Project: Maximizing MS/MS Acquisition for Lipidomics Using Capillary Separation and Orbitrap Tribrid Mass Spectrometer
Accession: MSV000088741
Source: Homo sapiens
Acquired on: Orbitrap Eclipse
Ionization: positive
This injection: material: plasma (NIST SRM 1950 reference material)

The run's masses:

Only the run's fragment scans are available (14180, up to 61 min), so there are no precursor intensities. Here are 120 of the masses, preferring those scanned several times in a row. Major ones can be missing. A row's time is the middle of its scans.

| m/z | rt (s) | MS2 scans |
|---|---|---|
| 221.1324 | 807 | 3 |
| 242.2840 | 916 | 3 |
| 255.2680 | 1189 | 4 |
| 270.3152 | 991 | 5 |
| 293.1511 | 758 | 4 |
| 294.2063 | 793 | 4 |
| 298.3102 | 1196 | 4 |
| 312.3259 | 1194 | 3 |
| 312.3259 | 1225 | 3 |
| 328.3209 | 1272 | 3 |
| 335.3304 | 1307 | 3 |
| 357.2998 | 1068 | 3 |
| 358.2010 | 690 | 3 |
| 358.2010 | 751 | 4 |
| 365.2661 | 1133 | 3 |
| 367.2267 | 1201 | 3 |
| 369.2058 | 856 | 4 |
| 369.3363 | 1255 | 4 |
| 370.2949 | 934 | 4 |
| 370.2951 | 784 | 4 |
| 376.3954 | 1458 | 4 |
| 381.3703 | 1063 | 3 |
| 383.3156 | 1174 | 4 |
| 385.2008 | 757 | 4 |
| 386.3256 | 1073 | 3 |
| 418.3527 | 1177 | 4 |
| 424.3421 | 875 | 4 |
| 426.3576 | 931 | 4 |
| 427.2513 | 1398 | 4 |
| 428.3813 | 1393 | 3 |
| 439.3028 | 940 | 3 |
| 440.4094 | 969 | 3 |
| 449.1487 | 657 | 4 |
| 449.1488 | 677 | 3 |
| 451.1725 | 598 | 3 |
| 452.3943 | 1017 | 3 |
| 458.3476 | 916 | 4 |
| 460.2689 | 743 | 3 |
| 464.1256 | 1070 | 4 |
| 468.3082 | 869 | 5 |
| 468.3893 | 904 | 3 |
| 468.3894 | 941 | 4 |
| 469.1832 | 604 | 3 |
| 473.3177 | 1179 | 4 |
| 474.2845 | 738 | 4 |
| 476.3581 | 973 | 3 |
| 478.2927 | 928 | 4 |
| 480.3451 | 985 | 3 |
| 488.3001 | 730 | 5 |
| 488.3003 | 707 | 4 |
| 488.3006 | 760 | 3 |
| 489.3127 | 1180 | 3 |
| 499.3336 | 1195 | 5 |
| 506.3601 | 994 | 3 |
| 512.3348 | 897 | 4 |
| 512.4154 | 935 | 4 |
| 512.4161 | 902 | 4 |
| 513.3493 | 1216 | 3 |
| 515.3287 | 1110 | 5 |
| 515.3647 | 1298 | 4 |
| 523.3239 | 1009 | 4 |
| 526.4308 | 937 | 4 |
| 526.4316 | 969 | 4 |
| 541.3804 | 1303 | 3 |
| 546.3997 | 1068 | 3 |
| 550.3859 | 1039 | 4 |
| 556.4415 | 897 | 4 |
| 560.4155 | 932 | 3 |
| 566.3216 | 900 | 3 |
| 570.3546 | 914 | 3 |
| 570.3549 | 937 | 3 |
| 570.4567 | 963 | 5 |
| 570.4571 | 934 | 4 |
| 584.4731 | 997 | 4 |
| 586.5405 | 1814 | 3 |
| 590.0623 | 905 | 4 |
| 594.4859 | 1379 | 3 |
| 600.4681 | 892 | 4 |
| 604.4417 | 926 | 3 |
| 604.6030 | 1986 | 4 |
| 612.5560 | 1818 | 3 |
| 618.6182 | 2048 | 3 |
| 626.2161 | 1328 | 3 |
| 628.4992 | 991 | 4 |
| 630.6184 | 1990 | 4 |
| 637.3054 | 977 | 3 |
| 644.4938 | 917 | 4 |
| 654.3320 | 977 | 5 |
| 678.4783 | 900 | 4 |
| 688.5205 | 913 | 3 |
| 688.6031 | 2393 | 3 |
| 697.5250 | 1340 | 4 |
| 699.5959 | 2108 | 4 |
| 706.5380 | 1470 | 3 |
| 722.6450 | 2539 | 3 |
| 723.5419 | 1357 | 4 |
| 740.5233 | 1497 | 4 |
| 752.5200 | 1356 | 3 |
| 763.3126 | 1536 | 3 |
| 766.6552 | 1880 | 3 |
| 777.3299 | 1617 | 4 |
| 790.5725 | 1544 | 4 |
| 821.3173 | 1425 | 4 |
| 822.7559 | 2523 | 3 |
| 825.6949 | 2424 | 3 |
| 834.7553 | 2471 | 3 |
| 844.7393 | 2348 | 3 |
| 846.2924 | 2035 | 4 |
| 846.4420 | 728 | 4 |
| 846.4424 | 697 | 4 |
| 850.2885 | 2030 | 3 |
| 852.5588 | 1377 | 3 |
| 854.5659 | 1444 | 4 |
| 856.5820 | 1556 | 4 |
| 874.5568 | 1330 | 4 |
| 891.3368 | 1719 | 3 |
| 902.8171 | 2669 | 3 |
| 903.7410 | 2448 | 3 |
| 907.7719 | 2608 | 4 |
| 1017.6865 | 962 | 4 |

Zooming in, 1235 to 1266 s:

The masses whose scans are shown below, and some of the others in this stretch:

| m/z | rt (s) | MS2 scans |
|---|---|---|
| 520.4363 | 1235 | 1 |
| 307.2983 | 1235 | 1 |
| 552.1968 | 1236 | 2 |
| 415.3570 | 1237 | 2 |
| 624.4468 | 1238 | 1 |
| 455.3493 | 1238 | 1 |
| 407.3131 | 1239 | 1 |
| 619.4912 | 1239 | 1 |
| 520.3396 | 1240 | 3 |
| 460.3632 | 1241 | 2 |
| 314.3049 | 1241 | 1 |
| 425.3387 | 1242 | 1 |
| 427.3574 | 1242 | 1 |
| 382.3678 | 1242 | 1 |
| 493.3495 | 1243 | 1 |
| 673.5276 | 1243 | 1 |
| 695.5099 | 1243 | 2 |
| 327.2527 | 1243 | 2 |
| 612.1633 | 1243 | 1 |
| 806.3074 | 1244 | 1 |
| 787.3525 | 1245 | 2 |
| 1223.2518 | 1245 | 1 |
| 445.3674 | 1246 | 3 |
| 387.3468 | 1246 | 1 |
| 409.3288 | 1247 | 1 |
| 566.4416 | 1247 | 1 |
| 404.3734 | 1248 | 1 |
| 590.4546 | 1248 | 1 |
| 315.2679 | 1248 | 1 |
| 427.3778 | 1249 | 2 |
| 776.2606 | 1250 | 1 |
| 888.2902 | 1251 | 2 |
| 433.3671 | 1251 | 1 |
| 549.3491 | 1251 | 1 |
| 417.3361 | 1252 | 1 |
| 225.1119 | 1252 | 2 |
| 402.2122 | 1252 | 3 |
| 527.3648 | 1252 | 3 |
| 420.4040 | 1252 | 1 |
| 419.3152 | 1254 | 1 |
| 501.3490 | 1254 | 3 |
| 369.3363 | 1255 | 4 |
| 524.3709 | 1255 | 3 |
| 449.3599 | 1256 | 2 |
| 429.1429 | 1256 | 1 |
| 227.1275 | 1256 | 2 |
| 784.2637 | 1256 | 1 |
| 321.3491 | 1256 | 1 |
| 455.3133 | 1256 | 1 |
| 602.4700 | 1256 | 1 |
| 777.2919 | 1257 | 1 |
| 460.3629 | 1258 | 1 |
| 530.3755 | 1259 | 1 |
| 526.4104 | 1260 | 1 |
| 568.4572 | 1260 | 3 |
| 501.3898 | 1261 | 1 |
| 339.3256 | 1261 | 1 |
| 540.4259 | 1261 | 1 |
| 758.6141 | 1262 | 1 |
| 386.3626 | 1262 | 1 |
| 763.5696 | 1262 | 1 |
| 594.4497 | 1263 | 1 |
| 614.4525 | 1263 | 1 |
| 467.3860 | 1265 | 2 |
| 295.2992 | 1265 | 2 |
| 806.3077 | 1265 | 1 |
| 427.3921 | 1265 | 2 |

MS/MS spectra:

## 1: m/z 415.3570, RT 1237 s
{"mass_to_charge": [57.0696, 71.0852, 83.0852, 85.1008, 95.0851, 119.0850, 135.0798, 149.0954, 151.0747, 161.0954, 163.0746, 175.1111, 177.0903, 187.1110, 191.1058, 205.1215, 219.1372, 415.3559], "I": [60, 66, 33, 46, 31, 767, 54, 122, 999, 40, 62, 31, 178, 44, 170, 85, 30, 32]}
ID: Composition C28H47O2+; not identified further. Estimated probability 0.98.
Annotated peaks:
  415.3559: C28H47O2+ (precursor)
  205.1215: C13H17O2+
  191.1058: C12H15O2+
  187.1110: C13H15O+
  177.0903: C11H13O2+
  163.0746: C10H11O2+
  161.0954: C11H13O+
  151.0747: C9H11O2+
  149.0954: C10H13O+
  135.0798: C9H11O+
  119.0850: C9H11+
  85.1008: C6H13+
  71.0852: C5H11+
  57.0696: C4H9+

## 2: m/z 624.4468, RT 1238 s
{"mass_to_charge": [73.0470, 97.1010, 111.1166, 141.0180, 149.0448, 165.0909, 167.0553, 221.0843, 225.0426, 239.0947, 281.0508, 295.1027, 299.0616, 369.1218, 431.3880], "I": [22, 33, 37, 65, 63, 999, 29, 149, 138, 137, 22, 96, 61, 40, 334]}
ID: Ion C35H62NO8+, likely [M+NH4]+ of C35H58O8; structure open. Estimated probability 0.94. Class: Prenol lipids.
Candidates for C35H58O8 [M+NH4]+, with the chance of each:
  21% Cc1c(C)c2c(c(C)c1OC1OC(C(=O)O)C(O)C(O)C1O)CCC(C)(CCCC(C)CCCC(C)CCCC(C)C)O2 (in silico)
  79% something else
Annotated peaks:
  431.3880: C29H51O2+
  165.0909: C10H13O2+
  149.0448: C5H9O5+
  141.0180: C6H5O4+

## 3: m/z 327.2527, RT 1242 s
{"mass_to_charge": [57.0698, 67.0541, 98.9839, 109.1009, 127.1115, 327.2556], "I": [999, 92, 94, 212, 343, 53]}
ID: Composition C19H35O4+; not identified further. Estimated probability 0.99.
Annotated peaks:
  327.2556: C19H35O4+ (precursor)
  127.1115: C8H15O+
  109.1009: C8H13+
  67.0541: C5H7+
  57.0698: C4H9+

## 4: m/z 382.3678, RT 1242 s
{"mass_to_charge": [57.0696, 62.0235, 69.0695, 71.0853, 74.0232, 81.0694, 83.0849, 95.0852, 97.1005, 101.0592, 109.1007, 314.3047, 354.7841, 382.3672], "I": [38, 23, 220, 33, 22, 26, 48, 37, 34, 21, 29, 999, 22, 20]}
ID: Composition C24H48NO2+; not identified further. Estimated probability 1.00.
Annotated peaks:
  382.3672: C24H48NO2+ (precursor)
  314.3047: C19H40NO2+ (C5H8 lost)
  83.0849: C6H11+
  69.0695: C5H9+

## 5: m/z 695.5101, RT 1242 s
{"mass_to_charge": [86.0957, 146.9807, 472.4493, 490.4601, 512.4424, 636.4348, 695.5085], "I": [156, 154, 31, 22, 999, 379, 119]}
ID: Ion C37H73N2NaO6P+, likely [M+Na]+ of C37H73N2O6P; structure open. Estimated probability 0.98. Class: Sphingolipids.
Annotated peaks:
  695.5085: C37H73N2NaO6P+ (precursor)
  636.4348: C34H64NNaO6P+ (C3H9N lost)
  512.4424: C32H59NNaO2+
  86.0957: C5H12N+

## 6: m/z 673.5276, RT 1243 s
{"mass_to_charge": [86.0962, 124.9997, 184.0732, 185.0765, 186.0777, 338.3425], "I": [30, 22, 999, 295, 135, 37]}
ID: Comes out with scan 5, and together they fit one molecule, C37H73N2O6P, as [M+Na]+ there and [M+H]+ here. [M+H]+ of SM 32:2;O2, C37H73N2O6P (rule-based lipid annotation). Only the total of carbons and double bonds is known.
Annotated peaks:
  184.0732: C5H15NO4P+

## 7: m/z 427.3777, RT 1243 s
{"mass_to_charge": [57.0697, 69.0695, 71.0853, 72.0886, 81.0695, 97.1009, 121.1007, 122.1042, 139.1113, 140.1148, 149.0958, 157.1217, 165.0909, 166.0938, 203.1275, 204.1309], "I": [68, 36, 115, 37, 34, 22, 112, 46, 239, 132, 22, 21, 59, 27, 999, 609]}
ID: Ion C26H51O4+, likely [M+H]+ of C26H50O4; structure open. Estimated probability 0.99. Class: Fatty Acyls.
Annotated peaks:
  203.1275: C10H19O4+
  165.0909: C10H13O2+
  139.1113: C9H15O+
  121.1007: C9H13+
  71.0853: C5H11+
  57.0697: C4H9+

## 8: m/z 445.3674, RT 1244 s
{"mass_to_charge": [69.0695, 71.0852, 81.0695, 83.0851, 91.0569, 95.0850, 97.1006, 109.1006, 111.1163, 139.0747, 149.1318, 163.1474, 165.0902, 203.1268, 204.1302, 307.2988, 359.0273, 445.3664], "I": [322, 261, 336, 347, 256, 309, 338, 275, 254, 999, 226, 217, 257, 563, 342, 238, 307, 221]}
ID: Composition C29H49O3+; not identified further. Estimated probability 0.98.
Candidates for C29H48O3 [M+H]+, with the chance of each:
  8% Cc1c(C)c2c(c(C=O)c1O)CCC(C)(CCCC(C)CCCC(C)CCCC(C)C)O2
  4% CC(=CCC1=C(C)C(=O)C2(C)OC2(C)C1=O)CCCC(C)CCCC(C)CCCC(C)C
  88% something else
Annotated peaks:
  445.3664: C29H49O3+ (precursor)
  307.2988: C21H39O+
  165.0902: C10H13O2+
  163.1474: C12H19+
  149.1318: C11H17+
  139.0747: C8H11O2+
  111.1163: C8H15+
  109.1006: C8H13+
  97.1006: C7H13+
  95.0850: C7H11+
  83.0851: C6H11+
  81.0695: C6H9+
  71.0852: C5H11+
  69.0695: C5H9+

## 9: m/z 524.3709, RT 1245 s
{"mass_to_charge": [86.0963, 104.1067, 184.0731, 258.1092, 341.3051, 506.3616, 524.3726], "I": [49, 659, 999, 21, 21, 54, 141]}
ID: Fragments are those of a lysophosphatidylcholine. Mass fits LPC 18:0, C26H54NO7P, as [M+H]+.
Annotated peaks:
  524.3726: C26H55NO7P+ (precursor)
  184.0731: C5H15NO4P+
  104.1067: C5H14NO+
  86.0963: C5H12N+

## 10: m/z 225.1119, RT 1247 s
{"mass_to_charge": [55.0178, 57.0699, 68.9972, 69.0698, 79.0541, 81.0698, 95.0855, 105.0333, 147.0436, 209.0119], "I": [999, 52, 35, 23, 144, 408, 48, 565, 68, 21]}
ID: Composition C12H17O4+; not identified further. Estimated probability 0.99.
Annotated peaks:
  147.0436: C9H7O2+
  105.0333: C7H5O+
  95.0855: C7H11+
  81.0698: C6H9+
  79.0541: C6H7+
  57.0699: C4H9+
  55.0178: C3H3O+

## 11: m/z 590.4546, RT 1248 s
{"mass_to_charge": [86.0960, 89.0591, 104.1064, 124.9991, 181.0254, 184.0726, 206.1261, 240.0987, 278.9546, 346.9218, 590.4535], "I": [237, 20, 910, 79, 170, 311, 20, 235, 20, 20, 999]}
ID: Composition C32H65NO6P+; not identified further. Estimated probability 0.98. Class: Glycerophospholipids.
Annotated peaks:
  590.4535: C32H65NO6P+ (precursor)
  240.0987: C8H19NO5P+
  184.0726: C5H15NO4P+
  181.0254: C5H10O5P+
  124.9991: C2H6O4P+
  104.1064: C5H14NO+
  86.0960: C5H12N+

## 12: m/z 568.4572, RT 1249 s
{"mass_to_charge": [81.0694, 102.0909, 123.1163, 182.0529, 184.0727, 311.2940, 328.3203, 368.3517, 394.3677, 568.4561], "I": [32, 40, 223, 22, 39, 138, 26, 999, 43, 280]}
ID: Composition C33H62NO6+; not identified further. Estimated probability 0.99. Class: Fatty Acyls.
Annotated peaks:
  568.4561: C33H62NO6+ (precursor)
  394.3677: C25H48NO2+
  368.3517: C23H46NO2+
  311.2940: C20H39O2+
  123.1163: C9H15+
  102.0909: C5H12NO+

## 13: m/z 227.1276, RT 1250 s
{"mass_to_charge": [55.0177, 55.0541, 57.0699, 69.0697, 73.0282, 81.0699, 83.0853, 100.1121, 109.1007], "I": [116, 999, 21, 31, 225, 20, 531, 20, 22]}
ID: Ion C12H19O4+, likely [M+H]+ of C12H18O4; structure open. Estimated probability 0.99.
Candidates for C12H18O4 [M+H]+, with the chance of each:
  49% 1,6-Bis(acryloyloxy)hexane, C=CC(=O)OCCCCCCOC(=O)C=C
  7% (3-methyl-5-prop-2-enoyloxypentyl) prop-2-enoate, C=CC(=O)OCCC(C)CCOC(=O)C=C
  4% 2-prop-2-enoyloxyhexyl prop-2-enoate, C=CC(=O)OCC(CCCC)OC(=O)C=C
  4% 5-prop-2-enoyloxyhexyl prop-2-enoate, C=CC(=O)OCCCCC(C)OC(=O)C=C
  36% something else
Annotated peaks:
  83.0853: C6H11+
  73.0282: C3H5O2+
  55.0541: C4H7+
  55.0177: C3H3O+

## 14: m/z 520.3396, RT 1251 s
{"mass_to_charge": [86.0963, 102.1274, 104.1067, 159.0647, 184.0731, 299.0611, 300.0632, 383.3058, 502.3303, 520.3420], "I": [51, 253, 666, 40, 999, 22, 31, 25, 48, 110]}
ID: Level 3: LPC 18:2 | C26H50NO7P | [M+H]+. The chain is known only by its carbons and double bonds.
Annotated peaks:
  520.3420: C26H51NO7P+ (precursor)
  184.0731: C5H15NO4P+
  104.1067: C5H14NO+
  102.1274: C6H16N+
  86.0963: C5H12N+

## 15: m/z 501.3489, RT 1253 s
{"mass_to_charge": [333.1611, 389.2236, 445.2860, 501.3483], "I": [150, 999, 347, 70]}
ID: Ion C31H50O3P+, likely [M+H]+ of C31H49O3P; structure open. Estimated probability 0.97. Class: Benzene and substituted derivatives.
Annotated peaks:
  501.3483: C31H50O3P+ (precursor)
  445.2860: C27H42O3P+ (C4H8 lost)
  389.2236: C23H34O3P+
  333.1611: C19H26O3P+

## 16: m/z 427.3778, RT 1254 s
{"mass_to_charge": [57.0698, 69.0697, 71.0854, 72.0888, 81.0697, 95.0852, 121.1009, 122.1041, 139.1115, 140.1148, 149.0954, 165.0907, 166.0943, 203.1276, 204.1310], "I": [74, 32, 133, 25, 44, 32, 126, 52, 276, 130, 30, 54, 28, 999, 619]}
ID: Ion C26H51O4+, likely [M+H]+ of C26H50O4; structure open. Estimated probability 0.99. Class: Fatty Acyls.
Annotated peaks:
  203.1276: C10H19O4+
  165.0907: C10H13O2+
  139.1115: C9H15O+
  121.1009: C9H13+
  81.0697: C6H9+
  71.0854: C5H11+
  57.0698: C4H9+

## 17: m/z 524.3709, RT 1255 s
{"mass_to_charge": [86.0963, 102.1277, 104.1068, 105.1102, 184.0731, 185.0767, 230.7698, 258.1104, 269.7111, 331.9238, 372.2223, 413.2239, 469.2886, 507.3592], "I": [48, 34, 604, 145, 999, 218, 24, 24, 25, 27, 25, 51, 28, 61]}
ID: lysophosphatidylcholine; LPC 18:0; C26H54NO7P; [M+H]+. The spectrum gives chain length, not branching or attachment site.
Annotated peaks:
  184.0731: C5H15NO4P+
  104.1068: C5H14NO+
  86.0963: C5H12N+

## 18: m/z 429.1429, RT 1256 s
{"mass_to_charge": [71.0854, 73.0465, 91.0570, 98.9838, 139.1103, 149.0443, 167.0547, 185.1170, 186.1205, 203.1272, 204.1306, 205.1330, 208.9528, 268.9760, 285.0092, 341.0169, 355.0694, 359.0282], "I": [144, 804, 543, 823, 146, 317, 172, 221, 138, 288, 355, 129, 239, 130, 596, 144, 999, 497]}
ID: Reads as siloxane background ion. Estimated probability 0.95.

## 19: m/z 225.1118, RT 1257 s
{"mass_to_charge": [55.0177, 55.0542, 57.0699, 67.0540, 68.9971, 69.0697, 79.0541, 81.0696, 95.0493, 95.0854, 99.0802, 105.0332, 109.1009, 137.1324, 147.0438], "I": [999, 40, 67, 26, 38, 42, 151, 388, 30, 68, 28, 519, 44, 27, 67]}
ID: Composition C12H17O4+; not identified further. Estimated probability 0.99.
Annotated peaks:
  147.0438: C9H7O2+
  109.1009: C8H13+
  105.0332: C7H5O+
  95.0854: C7H11+
  81.0696: C6H9+
  79.0541: C6H7+
  69.0697: C5H9+
  57.0699: C4H9+
  55.0542: C4H7+
  55.0177: C3H3O+

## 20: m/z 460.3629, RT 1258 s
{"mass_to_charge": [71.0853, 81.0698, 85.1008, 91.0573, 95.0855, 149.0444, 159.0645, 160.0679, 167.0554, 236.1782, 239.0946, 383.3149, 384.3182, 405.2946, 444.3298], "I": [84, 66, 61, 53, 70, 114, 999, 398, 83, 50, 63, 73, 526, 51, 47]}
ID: Ion C25H50NO6+, likely [M+NH4]+ of C25H46O6; structure open. Estimated probability 0.98. Class: Glycerolipids.
Annotated peaks:
  444.3298: C24H46NO6+ (CH4 lost)
  383.3149: C23H43O4+ (C2H7NO2 lost)
  167.0554: C5H11O6+
  159.0645: C7H11O4+
  149.0444: C5H9O5+
  95.0855: C7H11+
  85.1008: C6H13+
  81.0698: C6H9+
  71.0853: C5H11+

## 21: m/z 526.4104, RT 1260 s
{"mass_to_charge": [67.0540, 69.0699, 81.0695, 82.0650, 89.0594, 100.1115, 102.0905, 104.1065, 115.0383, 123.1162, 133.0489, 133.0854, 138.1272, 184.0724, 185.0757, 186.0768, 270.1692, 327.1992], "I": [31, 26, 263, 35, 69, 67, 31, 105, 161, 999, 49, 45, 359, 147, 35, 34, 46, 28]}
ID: Ion formula probably C30H56NO6+. Estimated probability 0.60.
Annotated peaks:
  270.1692: C14H24NO4+
  138.1272: C9H16N+
  133.0489: C5H9O4+
  123.1162: C9H15+
  115.0383: C5H7O3+
  104.1065: C5H14NO+
  100.1115: C6H14N+
  81.0695: C6H9+

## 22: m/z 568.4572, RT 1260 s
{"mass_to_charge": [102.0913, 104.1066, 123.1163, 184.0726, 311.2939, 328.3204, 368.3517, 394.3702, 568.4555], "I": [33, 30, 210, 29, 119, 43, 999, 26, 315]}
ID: Ion formula probably C33H62NO6+. Estimated probability 0.85.
Annotated peaks:
  568.4555: C33H62NO6+ (precursor)
  368.3517: C23H46NO2+
  328.3204: C20H42NO2+
  311.2939: C20H39O2+
  123.1163: C9H15+

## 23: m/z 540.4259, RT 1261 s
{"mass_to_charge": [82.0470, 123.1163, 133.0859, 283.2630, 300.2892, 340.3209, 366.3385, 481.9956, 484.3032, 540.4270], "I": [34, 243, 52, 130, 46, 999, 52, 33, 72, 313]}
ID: Ion C31H58NO6+, likely [M+H]+ of C31H57NO6; structure open. Estimated probability 0.92. Class: Fatty Acyls.
Candidates for C31H57NO6 [M+H]+, with the chance of each:
  22% CCCCCCCCCCCCCCCC(=O)OCCN1C(C)(C)CC(OC(=O)CCC(=O)O)CC1(C)C (in silico)
  78% something else
Annotated peaks:
  540.4270: C31H58NO6+ (precursor)
  340.3209: C21H42NO2+
  300.2892: C18H38NO2+
  283.2630: C18H35O2+
  123.1163: C9H15+

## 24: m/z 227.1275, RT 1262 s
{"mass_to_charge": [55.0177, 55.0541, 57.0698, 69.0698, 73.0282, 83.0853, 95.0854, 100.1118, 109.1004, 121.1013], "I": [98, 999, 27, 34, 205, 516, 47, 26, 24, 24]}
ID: Composition C12H19O4+; not identified further. Estimated probability 1.00.
Annotated peaks:
  95.0854: C7H11+
  83.0853: C6H11+
  73.0282: C3H5O2+
  55.0541: C4H7+
  55.0177: C3H3O+

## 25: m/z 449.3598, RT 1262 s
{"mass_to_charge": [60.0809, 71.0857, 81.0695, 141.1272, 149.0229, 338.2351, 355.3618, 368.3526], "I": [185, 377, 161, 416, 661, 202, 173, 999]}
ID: Composition C26H50NaO4+; not identified further. Another ion of the same compound would help confirm this.

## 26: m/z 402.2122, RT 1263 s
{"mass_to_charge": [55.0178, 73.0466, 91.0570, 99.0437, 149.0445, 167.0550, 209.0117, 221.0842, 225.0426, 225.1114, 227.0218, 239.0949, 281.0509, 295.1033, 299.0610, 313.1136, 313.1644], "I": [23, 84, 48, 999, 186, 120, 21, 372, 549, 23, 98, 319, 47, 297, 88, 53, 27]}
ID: Reads as siloxane background ion. Estimated probability 0.95.

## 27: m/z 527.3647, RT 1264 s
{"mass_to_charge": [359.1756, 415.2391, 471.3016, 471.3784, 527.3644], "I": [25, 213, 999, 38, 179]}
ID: Ion C33H52O3P+, likely [M+H]+ of C33H51O3P; structure open. Estimated probability 0.82. Class: Benzene and substituted derivatives.
Candidates for C33H51O3P [M+H]+, with the chance of each:
  12% CC(C)(C)OP1Oc2c(cc(C(C)(C)C)cc2C(C)(C)C)Cc2cc(C(C)(C)C)cc(C(C)(C)C)c2O1
  10% CCCCOP1Oc2c(cc(C(C)(C)C)cc2C(C)(C)C)Cc2cc(C(C)(C)C)cc(C(C)(C)C)c2O1 (in silico)
  7% CC(C)COP1Oc2c(cc(C(C)(C)C)cc2C(C)(C)C)Cc2cc(C(C)(C)C)cc(C(C)(C)C)c2O1
  4% CCC(C)OP1Oc2c(cc(C(C)(C)C)cc2C(C)(C)C)Cc2cc(C(C)(C)C)cc(C(C)(C)C)c2O1
  67% something else
Annotated peaks:
  527.3644: C33H52O3P+ (precursor)
  471.3016: C29H44O3P+ (C4H8 lost)
  415.2391: C25H36O3P+

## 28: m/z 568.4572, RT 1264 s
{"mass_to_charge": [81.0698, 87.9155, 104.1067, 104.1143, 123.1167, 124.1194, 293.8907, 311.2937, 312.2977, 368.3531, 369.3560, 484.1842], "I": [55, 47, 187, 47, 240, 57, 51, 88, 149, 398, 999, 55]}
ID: Ion formula probably C33H62NO6+. A better scan would help confirm this.

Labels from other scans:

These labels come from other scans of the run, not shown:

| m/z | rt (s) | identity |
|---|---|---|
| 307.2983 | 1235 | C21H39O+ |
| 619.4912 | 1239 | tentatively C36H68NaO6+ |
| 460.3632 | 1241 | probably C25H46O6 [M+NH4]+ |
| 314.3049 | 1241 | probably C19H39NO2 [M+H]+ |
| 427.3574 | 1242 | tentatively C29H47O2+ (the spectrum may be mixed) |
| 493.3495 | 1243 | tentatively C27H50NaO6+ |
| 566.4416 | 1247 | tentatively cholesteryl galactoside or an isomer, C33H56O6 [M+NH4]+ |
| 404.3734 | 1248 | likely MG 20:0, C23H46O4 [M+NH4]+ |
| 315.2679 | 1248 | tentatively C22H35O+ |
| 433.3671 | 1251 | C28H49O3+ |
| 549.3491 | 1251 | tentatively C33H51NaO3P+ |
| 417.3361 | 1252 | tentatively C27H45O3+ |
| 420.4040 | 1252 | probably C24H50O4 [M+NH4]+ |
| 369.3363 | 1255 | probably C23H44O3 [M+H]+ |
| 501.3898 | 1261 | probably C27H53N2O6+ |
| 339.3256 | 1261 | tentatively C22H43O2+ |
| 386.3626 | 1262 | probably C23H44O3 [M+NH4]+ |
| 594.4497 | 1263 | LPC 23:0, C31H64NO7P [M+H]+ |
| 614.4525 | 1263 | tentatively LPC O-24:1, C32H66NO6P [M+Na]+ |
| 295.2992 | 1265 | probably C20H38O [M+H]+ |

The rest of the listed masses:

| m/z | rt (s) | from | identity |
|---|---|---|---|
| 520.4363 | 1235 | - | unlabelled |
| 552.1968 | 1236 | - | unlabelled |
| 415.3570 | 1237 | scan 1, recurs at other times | C28H47O2+ (perhaps background, or a peak's tail) |
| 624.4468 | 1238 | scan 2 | probably C35H58O8 [M+NH4]+ |
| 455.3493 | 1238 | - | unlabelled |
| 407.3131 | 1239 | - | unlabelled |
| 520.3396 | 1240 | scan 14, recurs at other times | LPC 18:2, C26H50NO7P [M+H]+ (perhaps background, or a peak's tail) |
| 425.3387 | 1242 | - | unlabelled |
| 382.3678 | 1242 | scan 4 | C24H48NO2+ |
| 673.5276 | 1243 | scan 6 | SM 32:2;O2, C37H73N2O6P [M+H]+ |
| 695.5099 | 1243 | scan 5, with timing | probably [M+Na]+ of the molecule that gives 673.5276 (SM 32:2;O2) |
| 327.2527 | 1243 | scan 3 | C19H35O4+ |
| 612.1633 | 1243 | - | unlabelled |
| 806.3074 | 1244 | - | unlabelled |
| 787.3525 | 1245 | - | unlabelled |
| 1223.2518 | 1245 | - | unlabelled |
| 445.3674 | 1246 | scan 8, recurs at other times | C29H49O3+ (perhaps background, or a peak's tail) |
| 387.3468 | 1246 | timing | probably [M+H]+ of the molecule that gives 404.3734 (likely MG 20:0) |
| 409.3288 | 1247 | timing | probably [M+Na]+ of the molecule that gives 404.3734 (likely MG 20:0) |
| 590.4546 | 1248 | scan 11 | C32H65NO6P+ |
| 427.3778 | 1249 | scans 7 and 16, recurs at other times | probably C26H50O4 [M+H]+ (perhaps background, or a peak's tail) |
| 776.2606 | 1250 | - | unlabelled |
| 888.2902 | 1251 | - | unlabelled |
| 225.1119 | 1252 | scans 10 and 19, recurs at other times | C12H17O4+ (perhaps background, or a peak's tail) |
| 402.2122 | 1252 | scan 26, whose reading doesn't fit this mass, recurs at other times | unlabelled (perhaps background, or a peak's tail) |
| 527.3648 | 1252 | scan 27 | probably C33H51O3P [M+H]+ |
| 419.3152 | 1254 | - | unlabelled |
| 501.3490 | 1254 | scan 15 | probably C31H49O3P [M+H]+ |
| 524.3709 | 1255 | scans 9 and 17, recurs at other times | LPC 18:0, C26H54NO7P [M+H]+ (perhaps background, or a peak's tail) |
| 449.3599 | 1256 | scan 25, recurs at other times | probably C26H50NaO4+ (perhaps background, or a peak's tail) |
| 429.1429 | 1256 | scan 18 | probably a siloxane background ion |
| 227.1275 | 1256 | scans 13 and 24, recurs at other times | probably C12H18O4 [M+H]+ (perhaps background, or a peak's tail) |
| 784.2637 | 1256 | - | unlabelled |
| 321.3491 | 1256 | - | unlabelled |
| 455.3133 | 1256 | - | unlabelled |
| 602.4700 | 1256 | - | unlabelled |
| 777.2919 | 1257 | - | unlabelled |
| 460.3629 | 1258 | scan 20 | probably C25H46O6 [M+NH4]+ |
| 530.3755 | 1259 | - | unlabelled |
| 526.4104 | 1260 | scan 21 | tentatively C30H56NO6+ |
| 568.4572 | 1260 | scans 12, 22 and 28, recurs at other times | C33H62NO6+ (perhaps background, or a peak's tail) |
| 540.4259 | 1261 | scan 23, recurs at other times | probably C31H57NO6 [M+H]+ (perhaps background, or a peak's tail) |
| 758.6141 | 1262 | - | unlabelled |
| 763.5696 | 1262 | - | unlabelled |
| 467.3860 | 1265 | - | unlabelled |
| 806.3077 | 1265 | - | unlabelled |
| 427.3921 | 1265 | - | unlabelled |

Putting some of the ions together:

- At 1243 s, 2 masses probably come from one molecule, SM 32:2;O2 (C37H73N2O6P): 673.5276 [M+H]+ and 695.5099 [M+Na]+.
- At 1248 s, 3 masses probably come from one molecule, likely MG 20:0 (C23H46O4): 404.3734 [M+NH4]+, 387.3468 [M+H]+ and 409.3288 [M+Na]+.